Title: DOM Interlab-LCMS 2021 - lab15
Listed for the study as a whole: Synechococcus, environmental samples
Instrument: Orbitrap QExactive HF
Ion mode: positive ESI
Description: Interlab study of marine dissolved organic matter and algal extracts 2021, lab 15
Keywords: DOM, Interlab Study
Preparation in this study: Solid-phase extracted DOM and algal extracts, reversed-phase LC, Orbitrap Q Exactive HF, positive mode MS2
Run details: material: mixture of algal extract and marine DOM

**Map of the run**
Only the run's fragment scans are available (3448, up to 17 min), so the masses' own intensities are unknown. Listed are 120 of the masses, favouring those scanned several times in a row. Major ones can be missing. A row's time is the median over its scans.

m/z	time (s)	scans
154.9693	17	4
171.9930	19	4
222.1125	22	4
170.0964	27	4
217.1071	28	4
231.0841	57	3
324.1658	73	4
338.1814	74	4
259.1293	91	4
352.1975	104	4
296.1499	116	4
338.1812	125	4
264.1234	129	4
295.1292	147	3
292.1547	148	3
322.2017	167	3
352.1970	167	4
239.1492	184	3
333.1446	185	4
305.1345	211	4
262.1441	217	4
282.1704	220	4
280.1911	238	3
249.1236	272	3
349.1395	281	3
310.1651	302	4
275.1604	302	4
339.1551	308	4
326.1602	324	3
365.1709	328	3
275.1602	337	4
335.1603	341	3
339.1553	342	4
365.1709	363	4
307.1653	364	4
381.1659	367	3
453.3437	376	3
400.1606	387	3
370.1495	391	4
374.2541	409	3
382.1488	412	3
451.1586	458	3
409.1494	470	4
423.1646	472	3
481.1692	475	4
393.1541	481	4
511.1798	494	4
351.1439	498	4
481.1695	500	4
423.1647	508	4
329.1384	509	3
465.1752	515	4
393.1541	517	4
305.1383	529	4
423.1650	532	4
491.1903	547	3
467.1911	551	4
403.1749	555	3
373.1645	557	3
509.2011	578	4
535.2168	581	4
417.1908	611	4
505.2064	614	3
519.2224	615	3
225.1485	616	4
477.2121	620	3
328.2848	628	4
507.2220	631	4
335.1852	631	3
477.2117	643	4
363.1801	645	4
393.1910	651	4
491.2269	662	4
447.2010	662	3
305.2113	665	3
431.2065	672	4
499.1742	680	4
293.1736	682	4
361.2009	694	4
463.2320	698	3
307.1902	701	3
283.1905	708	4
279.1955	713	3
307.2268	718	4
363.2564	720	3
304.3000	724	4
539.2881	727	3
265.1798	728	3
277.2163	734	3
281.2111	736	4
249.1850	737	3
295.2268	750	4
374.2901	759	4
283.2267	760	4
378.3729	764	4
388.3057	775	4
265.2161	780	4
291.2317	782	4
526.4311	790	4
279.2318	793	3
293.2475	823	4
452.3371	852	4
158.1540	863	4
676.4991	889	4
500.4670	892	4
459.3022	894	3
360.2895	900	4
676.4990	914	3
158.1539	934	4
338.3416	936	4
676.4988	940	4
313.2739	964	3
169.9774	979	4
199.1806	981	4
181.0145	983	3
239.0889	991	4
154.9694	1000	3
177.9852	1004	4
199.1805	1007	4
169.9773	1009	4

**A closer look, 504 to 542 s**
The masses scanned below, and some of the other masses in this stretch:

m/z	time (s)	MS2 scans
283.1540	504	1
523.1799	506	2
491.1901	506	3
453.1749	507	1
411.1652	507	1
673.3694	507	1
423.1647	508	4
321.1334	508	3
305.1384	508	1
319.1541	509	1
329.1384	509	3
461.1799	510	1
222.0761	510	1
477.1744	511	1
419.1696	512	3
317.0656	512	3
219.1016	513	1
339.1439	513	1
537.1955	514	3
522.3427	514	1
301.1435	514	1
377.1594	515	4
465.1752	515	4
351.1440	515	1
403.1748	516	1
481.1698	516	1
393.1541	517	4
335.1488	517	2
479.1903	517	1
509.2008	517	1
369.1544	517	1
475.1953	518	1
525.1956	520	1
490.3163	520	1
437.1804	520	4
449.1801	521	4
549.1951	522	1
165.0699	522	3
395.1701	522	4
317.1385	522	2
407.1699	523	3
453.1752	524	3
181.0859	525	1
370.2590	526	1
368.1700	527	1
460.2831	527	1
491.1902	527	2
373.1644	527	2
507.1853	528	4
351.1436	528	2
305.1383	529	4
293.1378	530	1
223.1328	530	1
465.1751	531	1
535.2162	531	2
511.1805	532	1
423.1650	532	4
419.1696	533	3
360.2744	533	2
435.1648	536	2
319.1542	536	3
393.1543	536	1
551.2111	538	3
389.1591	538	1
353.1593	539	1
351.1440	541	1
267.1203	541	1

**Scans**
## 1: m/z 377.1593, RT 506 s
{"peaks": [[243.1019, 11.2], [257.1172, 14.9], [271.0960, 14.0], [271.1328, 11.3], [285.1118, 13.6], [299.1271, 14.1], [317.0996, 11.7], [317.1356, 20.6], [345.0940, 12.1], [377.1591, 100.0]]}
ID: Composition C20H25O7+; not identified further. (p = 0.99).
Fragment ions:
m/z 243.1019 C15H15O3+
m/z 257.1172 C16H17O3+
m/z 271.0960 C16H15O4+
m/z 271.1328 C17H19O3+
m/z 285.1118 C17H17O4+ (C3H8O3 lost)
m/z 377.1591 C20H25O7+ precursor

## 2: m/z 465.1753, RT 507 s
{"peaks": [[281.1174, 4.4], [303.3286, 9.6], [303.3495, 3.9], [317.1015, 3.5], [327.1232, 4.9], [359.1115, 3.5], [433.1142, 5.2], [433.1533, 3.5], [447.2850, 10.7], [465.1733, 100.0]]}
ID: Unknown.

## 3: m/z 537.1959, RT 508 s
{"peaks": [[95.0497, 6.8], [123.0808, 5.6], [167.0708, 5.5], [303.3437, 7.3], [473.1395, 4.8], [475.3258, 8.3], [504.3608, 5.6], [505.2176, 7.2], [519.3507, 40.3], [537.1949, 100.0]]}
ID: Small ions: 167.0708 C9H11O3+, 123.0808 C8H11O+, 95.0497 C6H7O+.

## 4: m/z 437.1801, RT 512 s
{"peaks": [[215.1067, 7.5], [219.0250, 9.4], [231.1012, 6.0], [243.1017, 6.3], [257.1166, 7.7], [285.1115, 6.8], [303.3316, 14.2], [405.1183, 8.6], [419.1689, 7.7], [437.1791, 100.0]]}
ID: Best ion formula, uncertain: C22H29O9+. This ion alone may not settle the call.

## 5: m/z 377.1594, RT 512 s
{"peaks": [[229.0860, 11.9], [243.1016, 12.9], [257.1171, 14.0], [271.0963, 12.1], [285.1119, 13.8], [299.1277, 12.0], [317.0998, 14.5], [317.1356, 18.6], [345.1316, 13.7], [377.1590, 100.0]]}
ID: Likely formula C20H24O7 ([M+H]+, ion C20H25O7+). (p = 0.73).
Fragment ions:
m/z 229.0860 C14H13O3+
m/z 243.1016 C15H15O3+
m/z 257.1171 C16H17O3+
m/z 271.0963 C16H15O4+
m/z 285.1119 C17H17O4+ (C3H8O3 lost)
m/z 299.1277 C18H19O4+ (C2H6O3 lost)
m/z 377.1590 C20H25O7+ precursor

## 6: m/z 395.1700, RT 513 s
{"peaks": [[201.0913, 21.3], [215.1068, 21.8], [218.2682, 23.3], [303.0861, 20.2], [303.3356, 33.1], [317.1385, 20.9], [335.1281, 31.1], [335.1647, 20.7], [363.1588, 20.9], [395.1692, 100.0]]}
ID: Best ion formula, uncertain: C20H27O8+.

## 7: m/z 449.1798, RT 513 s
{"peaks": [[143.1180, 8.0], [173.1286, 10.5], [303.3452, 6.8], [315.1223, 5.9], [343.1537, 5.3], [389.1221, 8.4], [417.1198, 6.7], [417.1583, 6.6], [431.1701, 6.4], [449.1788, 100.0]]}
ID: Best ion formula, uncertain: C23H29O9+.

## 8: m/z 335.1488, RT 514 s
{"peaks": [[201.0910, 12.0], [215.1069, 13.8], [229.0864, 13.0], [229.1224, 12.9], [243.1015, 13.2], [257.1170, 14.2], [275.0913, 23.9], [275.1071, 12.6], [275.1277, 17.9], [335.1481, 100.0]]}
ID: Composition C18H23O6+; not identified further. (p = 0.99).
Fragment ions:
m/z 201.0910 C13H13O2+
m/z 215.1069 C14H15O2+
m/z 229.0864 C14H13O3+
m/z 229.1224 C15H17O2+
m/z 243.1015 C15H15O3+ (C3H8O3 lost)
m/z 257.1170 C16H17O3+ (C2H6O3 lost)
m/z 275.0913 C15H15O5+ (C3H8O lost)
m/z 275.1277 C16H19O4+ (C2H4O2 lost)
m/z 335.1481 C18H23O6+ precursor

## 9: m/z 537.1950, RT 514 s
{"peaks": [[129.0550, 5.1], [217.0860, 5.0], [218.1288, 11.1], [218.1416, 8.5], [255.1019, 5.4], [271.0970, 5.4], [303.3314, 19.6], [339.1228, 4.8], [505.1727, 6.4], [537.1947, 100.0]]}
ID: Small ions: 129.0550 C6H9O3+.

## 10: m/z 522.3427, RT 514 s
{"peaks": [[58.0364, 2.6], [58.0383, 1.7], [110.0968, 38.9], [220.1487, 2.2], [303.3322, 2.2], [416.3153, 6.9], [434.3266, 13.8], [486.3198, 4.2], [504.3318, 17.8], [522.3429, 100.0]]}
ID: Composition C29H48NO7+; not identified further. (p = 0.99).
Fragment ions:
m/z 110.0968 C7H12N+
m/z 416.3153 C26H42NO3+
m/z 434.3266 C26H44NO4+ (C3H4O3 lost)
m/z 504.3318 C29H46NO6+ (H2O lost)
m/z 522.3429 C29H48NO7+ precursor

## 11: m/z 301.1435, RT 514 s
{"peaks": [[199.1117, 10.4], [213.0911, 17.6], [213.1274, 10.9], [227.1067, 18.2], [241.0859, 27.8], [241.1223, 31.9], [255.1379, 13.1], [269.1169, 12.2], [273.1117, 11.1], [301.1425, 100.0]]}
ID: Composition C18H21O4+; not identified further. (p = 1.00).
Fragment ions:
m/z 199.1117 C14H15O+
m/z 213.0911 C14H13O2+ (C4H8O2 lost)
m/z 213.1274 C15H17O+ (C3H4O3 lost)
m/z 227.1067 C15H15O2+ (C3H6O2 lost)
m/z 241.0859 C15H13O3+ (C3H8O lost)
m/z 241.1223 C16H17O2+ (C2H4O2 lost)
m/z 255.1379 C17H19O2+ (CH2O2 lost)
m/z 269.1169 C17H17O3+ (CH4O lost)
m/z 273.1117 C16H17O4+ (C2H4 lost)
m/z 301.1425 C18H21O4+ precursor

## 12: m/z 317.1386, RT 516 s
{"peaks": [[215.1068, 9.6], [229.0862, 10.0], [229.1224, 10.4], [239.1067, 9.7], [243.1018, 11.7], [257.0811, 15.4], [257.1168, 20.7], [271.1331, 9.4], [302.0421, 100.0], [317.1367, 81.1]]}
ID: Composition C18H21O5+; not identified further.

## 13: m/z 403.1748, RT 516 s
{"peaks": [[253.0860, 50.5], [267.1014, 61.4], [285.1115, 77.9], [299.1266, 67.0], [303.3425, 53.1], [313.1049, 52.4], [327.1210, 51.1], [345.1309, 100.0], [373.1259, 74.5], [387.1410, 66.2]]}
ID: Likely formula C22H26O7 ([M+H]+, ion C22H27O7+). This scan alone may not settle the call. (p = 0.83).
Fragment ions:
m/z 253.0860 C16H13O3+
m/z 267.1014 C17H15O3+

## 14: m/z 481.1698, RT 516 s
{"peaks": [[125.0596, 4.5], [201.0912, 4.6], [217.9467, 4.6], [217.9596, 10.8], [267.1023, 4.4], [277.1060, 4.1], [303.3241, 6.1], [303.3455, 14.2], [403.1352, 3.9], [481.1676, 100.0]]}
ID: Not annotated.

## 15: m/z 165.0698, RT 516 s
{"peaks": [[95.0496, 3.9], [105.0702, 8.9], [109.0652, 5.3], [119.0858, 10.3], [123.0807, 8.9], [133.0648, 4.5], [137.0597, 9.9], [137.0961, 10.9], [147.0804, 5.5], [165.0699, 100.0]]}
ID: Unassigned.

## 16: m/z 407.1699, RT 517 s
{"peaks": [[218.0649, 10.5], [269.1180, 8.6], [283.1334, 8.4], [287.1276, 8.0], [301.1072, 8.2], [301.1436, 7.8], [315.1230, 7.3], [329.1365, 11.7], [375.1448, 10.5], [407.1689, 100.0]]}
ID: Likely formula C21H26O8 ([M+H]+, ion C21H27O8+). (p = 0.80).
Fragment ions:
m/z 269.1180 C17H17O3+
m/z 283.1334 C18H19O3+
m/z 287.1276 C17H19O4+
m/z 301.1072 C17H17O5+
m/z 301.1436 C18H21O4+
m/z 315.1230 C18H19O5+ (C3H8O3 lost)
m/z 375.1448 C20H23O7+ (CH4O lost)
m/z 407.1689 C21H27O8+ precursor
Structure candidates for C21H26O8 [M+H]+, most likely first:
Ailantinol A, COC(=O)C(C)C1CC(=O)OC2CC3C(C)=CC(=O)C(O)C3(C)C3C(=O)OCC213 (0.32)
not listed (0.68)

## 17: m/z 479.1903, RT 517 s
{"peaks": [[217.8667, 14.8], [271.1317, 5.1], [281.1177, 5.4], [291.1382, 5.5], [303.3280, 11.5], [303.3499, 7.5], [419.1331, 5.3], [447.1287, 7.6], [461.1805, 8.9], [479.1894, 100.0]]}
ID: Best ion formula, uncertain: C24H31O10+.

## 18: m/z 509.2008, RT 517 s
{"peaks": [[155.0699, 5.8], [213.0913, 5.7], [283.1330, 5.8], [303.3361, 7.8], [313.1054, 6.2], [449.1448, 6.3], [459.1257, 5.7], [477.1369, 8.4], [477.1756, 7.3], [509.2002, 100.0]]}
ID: Best ion formula, uncertain: C25H33O11+. This scan alone may not settle the call. (p = 0.72).
Fragment ions:
m/z 155.0699 C8H11O3+
m/z 213.0913 C14H13O2+
m/z 283.1330 C18H19O3+
m/z 449.1448 C22H25O10+ (C3H8O lost)
m/z 477.1756 C24H29O10+ (CH4O lost)
m/z 509.2002 C25H33O11+ precursor

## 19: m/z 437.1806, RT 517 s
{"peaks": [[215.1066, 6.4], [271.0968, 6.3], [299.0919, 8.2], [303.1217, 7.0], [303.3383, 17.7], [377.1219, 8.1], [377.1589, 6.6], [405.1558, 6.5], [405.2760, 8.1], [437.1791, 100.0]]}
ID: Best ion formula, uncertain: C22H29O9+. (p = 0.78).
Fragment ions:
m/z 215.1066 C14H15O2+
m/z 271.0968 C16H15O4+
m/z 377.1589 C20H25O7+ (C2H4O2 lost)
m/z 405.1558 C21H25O8+ (CH4O lost)
m/z 437.1791 C22H29O9+ precursor
Structure candidates for C22H28O9 [M+H]+, most likely first:
Melcanthin E, C=C1C(=O)OC2C=C(CO)CCC=C(C(=O)OC)C(OC(C)=O)C(OC(=O)C(C)C)C12 (0.15)
CC(=O)OC1C2OC(=O)C3(C)C1CC14C2=COC(OC(=O)C(C)C(C)O)C1CC(O)C34 (0.08)
C=C1C(=O)OC2CC(C=O)CCC=C(C(=O)OC)C(OC(C)=O)C(OC(=O)C(C)C)C12 (0.06)
C=C1C(=O)OC2CC(=O)CCCC=C(C(=O)OC)C(OC(C)=O)C(OC(=O)C(C)C)C12 (0.06)
not listed (0.65)

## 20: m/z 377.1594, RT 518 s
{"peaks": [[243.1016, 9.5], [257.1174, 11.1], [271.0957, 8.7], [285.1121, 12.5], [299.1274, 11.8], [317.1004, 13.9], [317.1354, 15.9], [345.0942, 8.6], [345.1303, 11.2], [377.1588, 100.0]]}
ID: Likely formula C20H24O7 ([M+H]+, ion C20H25O7+). (p = 0.73).
Fragment ions:
m/z 243.1016 C15H15O3+
m/z 257.1174 C16H17O3+
m/z 285.1121 C17H17O4+ (C3H8O3 lost)
m/z 299.1274 C18H19O4+ (C2H6O3 lost)
m/z 377.1588 C20H25O7+ precursor

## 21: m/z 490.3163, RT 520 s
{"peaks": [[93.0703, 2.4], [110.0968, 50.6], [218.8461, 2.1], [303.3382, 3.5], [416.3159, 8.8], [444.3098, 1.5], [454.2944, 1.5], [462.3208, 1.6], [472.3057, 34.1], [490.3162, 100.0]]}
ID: Composition C28H44NO6+; not identified further. (p = 1.00).
Fragment ions:
m/z 93.0703 C7H9+
m/z 110.0968 C7H12N+
m/z 416.3159 C26H42NO3+ (C2H2O3 lost)
m/z 472.3057 C28H42NO5+ (H2O lost)
m/z 490.3162 C28H44NO6+ precursor

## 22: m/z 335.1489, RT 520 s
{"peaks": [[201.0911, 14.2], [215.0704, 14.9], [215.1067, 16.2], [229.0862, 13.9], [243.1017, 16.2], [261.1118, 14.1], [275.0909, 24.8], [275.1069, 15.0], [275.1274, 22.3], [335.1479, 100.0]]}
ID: Composition C18H23O6+; not identified further. (p = 0.99).
Fragment ions:
m/z 201.0911 C13H13O2+
m/z 215.0704 C13H11O3+
m/z 215.1067 C14H15O2+
m/z 229.0862 C14H13O3+
m/z 243.1017 C15H15O3+ (C3H8O3 lost)
m/z 261.1118 C15H17O4+ (C3H6O2 lost)
m/z 275.0909 C15H15O5+ (C3H8O lost)
m/z 275.1274 C16H19O4+ (C2H4O2 lost)
m/z 335.1479 C18H23O6+ precursor

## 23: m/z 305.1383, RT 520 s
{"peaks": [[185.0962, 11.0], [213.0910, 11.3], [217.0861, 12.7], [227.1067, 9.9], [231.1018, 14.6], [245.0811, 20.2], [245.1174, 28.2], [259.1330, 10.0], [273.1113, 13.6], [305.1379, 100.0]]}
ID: Composition C17H21O5+; not identified further. (p = 1.00).
Fragment ions:
m/z 185.0962 C13H13O+
m/z 213.0910 C14H13O2+ (C3H8O3 lost)
m/z 217.0861 C13H13O3+ (C4H8O2 lost)
m/z 227.1067 C15H15O2+ (C2H6O3 lost)
m/z 231.1018 C14H15O3+ (C3H6O2 lost)
m/z 245.0811 C14H13O4+ (C3H8O lost)
m/z 245.1174 C15H17O3+ (C2H4O2 lost)
m/z 259.1330 C16H19O3+ (CH2O2 lost)
m/z 305.1379 C17H21O5+ precursor

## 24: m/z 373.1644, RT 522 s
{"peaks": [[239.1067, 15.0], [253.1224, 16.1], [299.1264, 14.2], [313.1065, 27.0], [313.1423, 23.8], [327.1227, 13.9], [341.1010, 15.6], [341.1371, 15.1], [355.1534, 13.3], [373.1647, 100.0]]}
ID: Best ion formula, uncertain: C21H25O6+. (p = 0.88).
Fragment ions:
m/z 239.1067 C16H15O2+
m/z 253.1224 C17H17O2+
m/z 313.1065 C18H17O5+ (C3H8O lost)
m/z 327.1227 C19H19O5+ (C2H6O lost)
m/z 355.1534 C21H23O5+ (H2O lost)
m/z 373.1647 C21H25O6+ precursor

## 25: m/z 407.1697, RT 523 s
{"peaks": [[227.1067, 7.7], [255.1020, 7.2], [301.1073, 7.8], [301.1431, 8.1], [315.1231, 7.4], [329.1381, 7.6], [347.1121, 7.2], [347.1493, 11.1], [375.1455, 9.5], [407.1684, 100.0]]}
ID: Likely formula C21H26O8 ([M+H]+, ion C21H27O8+). (p = 0.83).
Fragment ions:
m/z 227.1067 C15H15O2+
m/z 255.1020 C16H15O3+
m/z 301.1073 C17H17O5+
m/z 301.1431 C18H21O4+
m/z 315.1231 C18H19O5+ (C3H8O3 lost)
m/z 329.1381 C19H21O5+ (C2H6O3 lost)
m/z 347.1121 C18H19O7+ (C3H8O lost)
m/z 347.1493 C19H23O6+ (C2H4O2 lost)
m/z 375.1455 C20H23O7+ (CH4O lost)
m/z 407.1684 C21H27O8+ precursor
Structure candidates for C21H26O8 [M+H]+, most likely first:
Ailantinol A, COC(=O)C(C)C1CC(=O)OC2CC3C(C)=CC(=O)C(O)C3(C)C3C(=O)OCC213 (0.30)
COC(=O)CC1C(C)C(=O)OC2CC3C(C)=CC(=O)C(O)C3(C)C3C(=O)OCC213 (0.03)
not listed (0.67)

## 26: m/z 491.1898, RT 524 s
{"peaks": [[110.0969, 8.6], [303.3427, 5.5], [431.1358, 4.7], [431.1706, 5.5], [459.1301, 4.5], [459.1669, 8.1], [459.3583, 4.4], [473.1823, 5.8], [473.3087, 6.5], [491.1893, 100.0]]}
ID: Best ion formula, uncertain: C25H31O10+. This scan alone may not settle the call. (p = 0.78).
Fragment ions:
m/z 431.1358 C22H23O9+ (C3H8O lost)
m/z 431.1706 C23H27O8+ (C2H4O2 lost)
m/z 459.1669 C24H27O9+ (CH4O lost)
m/z 473.1823 C25H29O9+ (H2O lost)
m/z 491.1893 C25H31O10+ precursor

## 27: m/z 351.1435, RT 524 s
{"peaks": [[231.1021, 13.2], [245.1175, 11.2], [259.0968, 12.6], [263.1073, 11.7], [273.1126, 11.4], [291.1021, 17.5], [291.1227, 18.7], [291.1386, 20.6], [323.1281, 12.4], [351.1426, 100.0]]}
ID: Best ion formula, uncertain: C18H23O7+. (p = 0.64).
Fragment ions:
m/z 231.1021 C14H15O3+
m/z 245.1175 C15H17O3+
m/z 259.0968 C15H15O4+ (C3H8O3 lost)
m/z 273.1126 C16H17O4+ (C2H6O3 lost)
m/z 291.1227 C16H19O5+ (C2H4O2 lost)
m/z 351.1426 C18H23O7+ precursor

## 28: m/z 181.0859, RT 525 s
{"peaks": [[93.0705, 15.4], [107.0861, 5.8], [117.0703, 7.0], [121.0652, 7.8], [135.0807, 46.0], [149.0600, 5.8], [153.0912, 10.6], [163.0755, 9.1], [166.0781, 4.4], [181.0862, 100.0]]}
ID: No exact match. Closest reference: 3,4-dihydroxyphenylglycol, OCC(O)c1ccc(O)c(O)c1 ([M+H-H2O]+ 153.0546), shifted by +28.0313 (+C2H4). (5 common, 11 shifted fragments) Ion formula C10H13O3+. The link is tentative.
Fragment ions:
m/z 93.0705 C7H9+ (C3H4O3 lost)
m/z 107.0861 C8H11+ (C2H2O3 lost)
m/z 121.0652 C8H9O+ (C2H4O2 lost)
m/z 135.0807 C9H11O+ (CH2O2 lost)
m/z 153.0912 C9H13O2+ (CO lost)
m/z 163.0755 C10H11O2+ (H2O lost)
m/z 181.0862 C10H13O3+ precursor

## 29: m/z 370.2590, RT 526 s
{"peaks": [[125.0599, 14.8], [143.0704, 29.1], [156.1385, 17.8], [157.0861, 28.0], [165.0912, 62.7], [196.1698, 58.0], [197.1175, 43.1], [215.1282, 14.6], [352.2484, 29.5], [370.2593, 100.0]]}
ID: Composition C20H36NO5+; not identified further. (p = 0.98).
Fragment ions:
m/z 125.0599 C7H9O2+
m/z 143.0704 C7H11O3+
m/z 156.1385 C9H18NO+
m/z 157.0861 C8H13O3+
m/z 165.0912 C10H13O2+
m/z 196.1698 C12H22NO+
m/z 197.1175 C11H17O3+
m/z 215.1282 C11H19O4+
m/z 352.2484 C20H34NO4+ (H2O lost)
m/z 370.2593 C20H36NO5+ precursor

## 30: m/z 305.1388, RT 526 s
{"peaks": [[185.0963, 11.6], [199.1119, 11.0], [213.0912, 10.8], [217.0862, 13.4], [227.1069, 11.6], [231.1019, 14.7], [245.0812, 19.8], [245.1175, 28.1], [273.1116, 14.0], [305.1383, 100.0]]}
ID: Composition C17H21O5+; not identified further. (p = 1.00).
Fragment ions:
m/z 185.0963 C13H13O+
m/z 199.1119 C14H15O+
m/z 213.0912 C14H13O2+ (C3H8O3 lost)
m/z 217.0862 C13H13O3+ (C4H8O2 lost)
m/z 227.1069 C15H15O2+ (C2H6O3 lost)
m/z 231.1019 C14H15O3+ (C3H6O2 lost)
m/z 245.0812 C14H13O4+ (C3H8O lost)
m/z 245.1175 C15H17O3+ (C2H4O2 lost)
m/z 273.1116 C16H17O4+ (CH4O lost)
m/z 305.1383 C17H21O5+ precursor

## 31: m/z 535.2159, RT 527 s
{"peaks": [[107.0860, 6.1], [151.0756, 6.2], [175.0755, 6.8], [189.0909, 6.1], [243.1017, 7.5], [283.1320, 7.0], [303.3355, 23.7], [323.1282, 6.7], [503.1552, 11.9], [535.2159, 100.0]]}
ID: Small ions: 107.0860 C8H11+.

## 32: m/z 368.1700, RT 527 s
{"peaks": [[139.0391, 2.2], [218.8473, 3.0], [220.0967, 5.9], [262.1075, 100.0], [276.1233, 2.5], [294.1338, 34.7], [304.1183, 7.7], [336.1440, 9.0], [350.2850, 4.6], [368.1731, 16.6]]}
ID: Composition C18H26NO7+; not identified further. (p = 1.00).
Fragment ions:
m/z 220.0967 C12H14NO3+
m/z 262.1075 C14H16NO4+
m/z 294.1338 C15H20NO5+ (C3H6O2 lost)
m/z 304.1183 C16H18NO5+
m/z 336.1440 C17H22NO6+ (CH4O lost)
m/z 368.1731 C18H26NO7+ precursor

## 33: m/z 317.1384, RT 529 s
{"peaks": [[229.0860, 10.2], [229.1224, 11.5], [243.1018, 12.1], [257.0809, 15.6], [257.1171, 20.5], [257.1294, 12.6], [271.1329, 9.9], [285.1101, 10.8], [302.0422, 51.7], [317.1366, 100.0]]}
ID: Neutral losses: CH2O2 to 271.1329, C2H4O2 to 257.1171.

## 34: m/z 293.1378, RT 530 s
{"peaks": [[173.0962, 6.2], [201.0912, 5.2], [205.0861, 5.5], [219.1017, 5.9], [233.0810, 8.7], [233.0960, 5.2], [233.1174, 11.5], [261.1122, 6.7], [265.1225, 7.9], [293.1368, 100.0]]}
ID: Neutral losses: CH4O to 261.1122, C2H4O2 to 233.1174.

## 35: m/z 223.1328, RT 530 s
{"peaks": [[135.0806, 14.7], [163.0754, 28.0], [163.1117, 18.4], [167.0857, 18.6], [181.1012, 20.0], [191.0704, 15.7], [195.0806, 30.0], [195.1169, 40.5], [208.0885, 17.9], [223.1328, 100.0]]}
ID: Likely formula C13H18O3 ([M+H]+, ion C13H19O3+).

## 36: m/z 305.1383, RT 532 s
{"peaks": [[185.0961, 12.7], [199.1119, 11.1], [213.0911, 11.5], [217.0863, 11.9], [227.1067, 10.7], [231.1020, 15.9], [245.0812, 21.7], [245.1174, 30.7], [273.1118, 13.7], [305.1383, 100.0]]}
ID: Composition C17H21O5+; not identified further. (p = 1.00).
Fragment ions:
m/z 185.0961 C13H13O+
m/z 199.1119 C14H15O+
m/z 213.0911 C14H13O2+ (C3H8O3 lost)
m/z 217.0863 C13H13O3+ (C4H8O2 lost)
m/z 227.1067 C15H15O2+ (C2H6O3 lost)
m/z 231.1020 C14H15O3+ (C3H6O2 lost)
m/z 245.0812 C14H13O4+ (C3H8O lost)
m/z 245.1174 C15H17O3+ (C2H4O2 lost)
m/z 273.1118 C16H17O4+ (CH4O lost)
m/z 305.1383 C17H21O5+ precursor

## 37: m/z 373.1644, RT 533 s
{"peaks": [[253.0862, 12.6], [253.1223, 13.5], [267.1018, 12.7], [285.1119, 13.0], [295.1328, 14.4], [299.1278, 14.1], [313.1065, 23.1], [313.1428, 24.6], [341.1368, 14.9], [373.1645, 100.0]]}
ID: Best ion formula, uncertain: C21H25O6+. (p = 0.88).
Fragment ions:
m/z 253.0862 C16H13O3+
m/z 253.1223 C17H17O2+
m/z 267.1018 C17H15O3+
m/z 285.1119 C17H17O4+ (C4H8O2 lost)
m/z 295.1328 C19H19O3+ (C2H6O3 lost)
m/z 299.1278 C18H19O4+ (C3H6O2 lost)
m/z 313.1065 C18H17O5+ (C3H8O lost)
m/z 313.1428 C19H21O4+ (C2H4O2 lost)
m/z 373.1645 C21H25O6+ precursor

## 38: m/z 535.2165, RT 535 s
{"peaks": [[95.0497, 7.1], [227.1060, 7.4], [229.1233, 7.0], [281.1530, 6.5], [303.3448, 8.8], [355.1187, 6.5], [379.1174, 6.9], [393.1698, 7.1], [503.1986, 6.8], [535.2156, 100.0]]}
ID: Best ion formula, uncertain: C27H35O11+. (p = 0.54).
Fragment ions:
m/z 95.0497 C6H7O+
m/z 229.1233 C15H17O2+
m/z 281.1530 C19H21O2+
m/z 355.1187 C20H19O6+
m/z 393.1698 C24H25O5+
m/z 535.2156 C27H35O11+ precursor

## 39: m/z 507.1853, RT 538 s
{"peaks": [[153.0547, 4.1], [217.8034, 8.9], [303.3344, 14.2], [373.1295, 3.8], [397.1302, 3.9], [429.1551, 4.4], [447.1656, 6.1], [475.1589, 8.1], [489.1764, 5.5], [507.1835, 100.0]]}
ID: Neutral losses: H2O to 489.1764, CH4O to 475.1589, C2H4O2 to 447.1656. Small ions: 153.0547 C8H9O3+.

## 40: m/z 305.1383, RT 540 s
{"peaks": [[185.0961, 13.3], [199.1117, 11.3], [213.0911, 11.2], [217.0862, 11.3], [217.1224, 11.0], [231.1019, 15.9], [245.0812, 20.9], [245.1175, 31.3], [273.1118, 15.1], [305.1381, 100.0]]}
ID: Composition C17H21O5+; not identified further. (p = 1.00).
Fragment ions:
m/z 185.0961 C13H13O+
m/z 199.1117 C14H15O+
m/z 213.0911 C14H13O2+ (C3H8O3 lost)
m/z 217.0862 C13H13O3+ (C4H8O2 lost)
m/z 217.1224 C14H17O2+ (C3H4O3 lost)
m/z 231.1019 C14H15O3+ (C3H6O2 lost)
m/z 245.0812 C14H13O4+ (C3H8O lost)
m/z 245.1175 C15H17O3+ (C2H4O2 lost)
m/z 273.1118 C16H17O4+ (CH4O lost)
m/z 305.1381 C17H21O5+ precursor

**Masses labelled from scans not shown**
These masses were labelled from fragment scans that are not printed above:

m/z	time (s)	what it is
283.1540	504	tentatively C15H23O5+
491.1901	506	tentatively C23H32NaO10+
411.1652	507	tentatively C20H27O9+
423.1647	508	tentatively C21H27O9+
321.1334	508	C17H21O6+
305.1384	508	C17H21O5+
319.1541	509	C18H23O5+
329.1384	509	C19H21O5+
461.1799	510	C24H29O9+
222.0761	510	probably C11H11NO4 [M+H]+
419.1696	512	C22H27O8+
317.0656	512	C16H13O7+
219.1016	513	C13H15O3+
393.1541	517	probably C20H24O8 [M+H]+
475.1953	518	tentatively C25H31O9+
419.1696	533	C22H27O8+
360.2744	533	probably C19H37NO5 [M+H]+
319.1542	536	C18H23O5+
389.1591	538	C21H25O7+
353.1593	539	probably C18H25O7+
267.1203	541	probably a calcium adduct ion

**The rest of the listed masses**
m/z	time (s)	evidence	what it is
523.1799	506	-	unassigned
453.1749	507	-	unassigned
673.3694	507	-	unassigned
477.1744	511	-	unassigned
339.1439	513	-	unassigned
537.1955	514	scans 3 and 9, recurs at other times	unassigned (perhaps background, or a peak's tail)
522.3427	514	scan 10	C29H48NO7+
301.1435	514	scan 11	C18H21O4+
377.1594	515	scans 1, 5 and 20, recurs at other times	probably C20H24O7 [M+H]+ (perhaps background, or a peak's tail)
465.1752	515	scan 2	unassigned
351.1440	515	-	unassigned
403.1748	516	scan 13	probably C22H26O7 [M+H]+
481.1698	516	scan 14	unassigned
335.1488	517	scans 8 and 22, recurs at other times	C18H23O6+ (perhaps background, or a peak's tail)
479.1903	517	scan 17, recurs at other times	tentatively C24H31O10+ (perhaps background, or a peak's tail)
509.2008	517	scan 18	tentatively C25H33O11+
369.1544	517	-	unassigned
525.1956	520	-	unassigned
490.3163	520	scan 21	C28H44NO6+
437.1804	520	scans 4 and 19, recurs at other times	tentatively C22H29O9+ (perhaps background, or a peak's tail)
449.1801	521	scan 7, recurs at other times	tentatively C23H29O9+ (perhaps background, or a peak's tail)
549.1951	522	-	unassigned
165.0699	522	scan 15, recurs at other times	unassigned (perhaps background, or a peak's tail)
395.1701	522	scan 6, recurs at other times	tentatively C20H27O8+ (perhaps background, or a peak's tail)
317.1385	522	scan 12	probably C18H21O5+
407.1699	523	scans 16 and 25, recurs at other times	probably C21H26O8 [M+H]+ (perhaps background, or a peak's tail)
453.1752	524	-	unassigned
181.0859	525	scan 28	C10H13O3+
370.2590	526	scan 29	C20H36NO5+
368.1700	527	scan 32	C18H26NO7+
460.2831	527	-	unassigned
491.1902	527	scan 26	tentatively C25H31O10+
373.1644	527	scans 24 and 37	tentatively C21H25O6+
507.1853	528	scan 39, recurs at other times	unassigned (perhaps background, or a peak's tail)
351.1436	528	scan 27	tentatively C18H23O7+
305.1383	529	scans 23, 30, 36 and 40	C17H21O5+
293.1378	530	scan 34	unassigned
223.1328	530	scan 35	probably C13H18O3 [M+H]+
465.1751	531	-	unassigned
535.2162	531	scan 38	tentatively C27H35O11+
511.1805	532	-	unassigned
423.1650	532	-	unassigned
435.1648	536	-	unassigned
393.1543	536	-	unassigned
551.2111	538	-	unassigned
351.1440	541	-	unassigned